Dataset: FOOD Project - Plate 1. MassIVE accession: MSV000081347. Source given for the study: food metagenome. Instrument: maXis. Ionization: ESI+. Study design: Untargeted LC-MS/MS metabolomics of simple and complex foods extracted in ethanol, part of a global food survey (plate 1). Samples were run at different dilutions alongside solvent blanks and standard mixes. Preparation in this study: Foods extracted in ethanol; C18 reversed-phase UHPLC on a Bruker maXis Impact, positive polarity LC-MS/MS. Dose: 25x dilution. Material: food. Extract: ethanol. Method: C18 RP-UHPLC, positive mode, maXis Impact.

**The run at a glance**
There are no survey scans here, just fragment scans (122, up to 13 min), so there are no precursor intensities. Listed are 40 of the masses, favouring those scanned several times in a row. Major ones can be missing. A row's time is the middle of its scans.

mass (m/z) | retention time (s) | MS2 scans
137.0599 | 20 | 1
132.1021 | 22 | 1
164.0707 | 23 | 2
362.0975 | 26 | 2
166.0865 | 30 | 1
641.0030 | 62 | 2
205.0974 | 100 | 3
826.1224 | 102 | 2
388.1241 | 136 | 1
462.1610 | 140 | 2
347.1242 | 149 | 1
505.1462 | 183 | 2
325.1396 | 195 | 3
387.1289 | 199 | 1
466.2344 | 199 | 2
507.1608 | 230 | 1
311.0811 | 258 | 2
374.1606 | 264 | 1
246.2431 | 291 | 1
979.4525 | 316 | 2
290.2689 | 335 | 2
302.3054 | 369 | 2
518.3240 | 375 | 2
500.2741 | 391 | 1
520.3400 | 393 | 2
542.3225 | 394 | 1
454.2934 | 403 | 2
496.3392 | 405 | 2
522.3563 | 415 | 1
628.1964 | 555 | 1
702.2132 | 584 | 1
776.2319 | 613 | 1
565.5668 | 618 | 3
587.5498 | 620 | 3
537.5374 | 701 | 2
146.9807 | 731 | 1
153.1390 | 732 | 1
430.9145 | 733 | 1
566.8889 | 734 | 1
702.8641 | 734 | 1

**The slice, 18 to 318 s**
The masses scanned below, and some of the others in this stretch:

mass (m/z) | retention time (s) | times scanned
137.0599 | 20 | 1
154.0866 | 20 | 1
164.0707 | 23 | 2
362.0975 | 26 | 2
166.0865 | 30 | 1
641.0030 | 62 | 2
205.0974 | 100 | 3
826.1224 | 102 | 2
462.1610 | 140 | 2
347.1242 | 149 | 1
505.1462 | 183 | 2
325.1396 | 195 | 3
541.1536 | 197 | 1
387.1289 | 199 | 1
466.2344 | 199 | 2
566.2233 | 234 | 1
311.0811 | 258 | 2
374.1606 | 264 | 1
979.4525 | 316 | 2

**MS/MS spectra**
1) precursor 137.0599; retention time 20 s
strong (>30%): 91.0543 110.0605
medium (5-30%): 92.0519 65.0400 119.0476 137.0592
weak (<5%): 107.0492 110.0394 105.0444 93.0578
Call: C8H9O2+; most likely C8H8O2 as [M+H]+. No structure assigned.
Ranked candidates for C8H8O2 [M+H]+:
- 0.12 Phenylacetic acid, O=C(O)Cc1ccccc1
- 0.05 2-Hydroxyacetophenone, O=C(CO)c1ccccc1
- 0.04 2'-Hydroxyacetophenone, CC(=O)c1ccccc1O
- 0.79 not listed
Fragment ions:
- 137.0592 C8H9O2+ (precursor)
- 91.0543 C7H7+ (CH2O2 lost)

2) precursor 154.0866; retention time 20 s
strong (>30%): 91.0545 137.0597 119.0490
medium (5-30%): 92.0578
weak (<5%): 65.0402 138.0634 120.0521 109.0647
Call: [M+H]+, C8H11NO2, NCCc1ccc(O)c(O)c1, Dopamine [level 2].
Fragment ions:
- 137.0597 C8H9O2+ (NH3 lost)
- 119.0490 C8H7O+ (H2O + NH3 lost)
- 109.0647 C7H9O+ (CH3NO lost)
- 91.0545 C7H7+ benzyl/tropylium

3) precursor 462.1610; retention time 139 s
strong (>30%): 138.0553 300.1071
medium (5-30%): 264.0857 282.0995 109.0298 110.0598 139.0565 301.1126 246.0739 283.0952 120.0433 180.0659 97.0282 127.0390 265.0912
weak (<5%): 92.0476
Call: C19H28NO12+; most likely C19H27NO12 as [M+H]+. No structure assigned.

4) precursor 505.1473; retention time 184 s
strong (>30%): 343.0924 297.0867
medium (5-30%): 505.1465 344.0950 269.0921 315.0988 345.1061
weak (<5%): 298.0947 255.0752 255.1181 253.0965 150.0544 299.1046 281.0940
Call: C23H25N2O11+; most likely C23H24N2O11 as [M+H]+. No structure assigned.
Ranked candidates for C23H24N2O11 [M+H]+:
- 0.11 O=C(O)c1cc(C=CN2CCc3cc(OC4OC(CO)C(O)C(O)C4O)c(O)cc32)cc(C(=O)O)n1
- 0.10 O=C(O)c1cc(C=CN2c3cc(O)c(OC4OC(CO)C(O)C(O)C4O)cc3CC2C(=O)O)ccn1
- 0.79 not listed
Fragment ions:
- 505.1465 C23H25N2O11+ (precursor)
- 343.0924 C17H15N2O6+
- 315.0988 C16H15N2O5+
- 297.0867 C16H13N2O4+
- 269.0921 C15H13N2O3+

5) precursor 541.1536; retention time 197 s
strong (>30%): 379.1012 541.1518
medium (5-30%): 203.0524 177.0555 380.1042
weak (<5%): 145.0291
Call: C22H30NaO14+; most likely C22H30O14 as [M+Na]+. No structure assigned.
Ranked candidates for C22H30O14 [M+Na]+:
- 0.17 Arillatose B, COc1cc(C=CC(=O)OCC2OC(OC3(CO)OC(CO)C(O)C3O)C(O)C(O)C2O)ccc1O
- 0.06 COc1cc(C=CC(=O)OCC2OC(CO)(OC3OC(CO)C(O)C(O)C3O)C(O)C2O)ccc1O
- 0.05 Sibiricose A5, COc1cc(C=CC(=O)OC2C(O)C(CO)OC2(CO)OC2OC(CO)C(O)C(O)C2O)ccc1O
- 0.72 not listed
Fragment ions:
- 541.1518 C22H30NaO14+ (precursor)
- 379.1012 C16H20NaO9+
- 203.0524 C6H12NaO6+
- 177.0555 C10H9O3+
- 145.0291 C9H5O2+

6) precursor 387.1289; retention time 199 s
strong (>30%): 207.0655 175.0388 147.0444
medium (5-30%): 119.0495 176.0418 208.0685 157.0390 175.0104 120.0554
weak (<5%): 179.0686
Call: C17H23O10+; most likely C17H22O10 as [M+H]+. No structure assigned.
Ranked candidates for C17H22O10 [M+H]+:
- 0.11 COc1cc(C=CC(=O)OCC2OC(O)C(O)C(O)C2O)cc(OC)c1O
- 0.10 Sinapoylhexoside, COc1cc(C=CC(=O)OC2OC(CO)C(O)C(O)C2O)cc(OC)c1O
- 0.79 not listed
Fragment ions:
- 207.0655 C11H11O4+
- 175.0388 C10H7O3+
- 147.0444 C9H7O2+
- 119.0495 C8H7O+

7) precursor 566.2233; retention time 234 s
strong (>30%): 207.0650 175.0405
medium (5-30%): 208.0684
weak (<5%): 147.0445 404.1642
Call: C27H36NO12+; most likely C27H32O12 as [M+NH4]+. No structure assigned.
Ranked candidates for C27H32O12 [M+NH4]+:
- 0.36 C=CCc1cc(OC)c(O)c(OC2OC(COC(=O)C=Cc3cc(OC)c(O)c(OC)c3)C(O)C(O)C2O)c1
- 0.64 not listed
Fragment ions:
- 207.0650 C11H11O4+
- 147.0445 C9H7O2+

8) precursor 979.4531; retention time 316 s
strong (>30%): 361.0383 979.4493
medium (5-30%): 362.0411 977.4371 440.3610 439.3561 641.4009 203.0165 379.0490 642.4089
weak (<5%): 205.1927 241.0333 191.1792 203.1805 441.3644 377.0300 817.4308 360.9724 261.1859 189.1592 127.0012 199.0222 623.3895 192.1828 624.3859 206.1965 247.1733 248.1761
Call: [M+Na]+ of C47H72O20; probably Betavulgaroside III, CC1(C)CCC2(C(=O)OC3OC(CO)C(O)C(O)C3O)CCC3(C)C(=CCC4C5(C)CCC(OC6OC(C(=O)O)C(O)C(OC(OCC(=O)O)C(O)C(=O)O)C6O)C(C)(C)C5CCC43C)C2C1 or a near isomer.
Fragment ions:
- 979.4493 C47H72NaO20+ (precursor)
- 439.3561 C28H48NaO2+
- 379.0490 C11H16NaO13+
- 361.0383 C11H14NaO12+
- 203.0165 C5H8NaO7+

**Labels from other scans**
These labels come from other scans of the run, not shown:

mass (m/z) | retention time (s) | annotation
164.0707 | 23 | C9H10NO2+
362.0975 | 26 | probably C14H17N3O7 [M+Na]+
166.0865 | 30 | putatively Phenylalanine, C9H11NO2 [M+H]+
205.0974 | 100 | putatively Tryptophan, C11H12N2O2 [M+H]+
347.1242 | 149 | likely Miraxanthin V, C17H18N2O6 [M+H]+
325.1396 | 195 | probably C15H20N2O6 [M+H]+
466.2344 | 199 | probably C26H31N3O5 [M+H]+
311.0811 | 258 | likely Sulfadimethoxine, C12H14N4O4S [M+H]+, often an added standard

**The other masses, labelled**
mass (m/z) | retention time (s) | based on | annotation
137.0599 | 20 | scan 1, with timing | probably [M+H-NH3]+ of the molecule that gives 154.0866 (putatively Dopamine)
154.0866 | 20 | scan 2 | putatively Dopamine, C8H11NO2 [M+H]+
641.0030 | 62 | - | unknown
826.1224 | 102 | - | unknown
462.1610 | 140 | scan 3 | probably C19H27NO12 [M+H]+
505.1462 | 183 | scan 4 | probably C23H24N2O11 [M+H]+
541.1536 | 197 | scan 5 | probably C22H30O14 [M+Na]+
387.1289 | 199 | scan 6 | probably C17H22O10 [M+H]+
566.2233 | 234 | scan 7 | probably C27H32O12 [M+NH4]+
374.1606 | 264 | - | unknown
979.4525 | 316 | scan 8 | likely Betavulgaroside III or an isomer, C47H72O20 [M+Na]+

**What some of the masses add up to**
- At 20 s, 2 masses probably come from one molecule, putatively Dopamine (C8H11NO2): 154.0866 [M+H]+ and 137.0599 [M+H-NH3]+.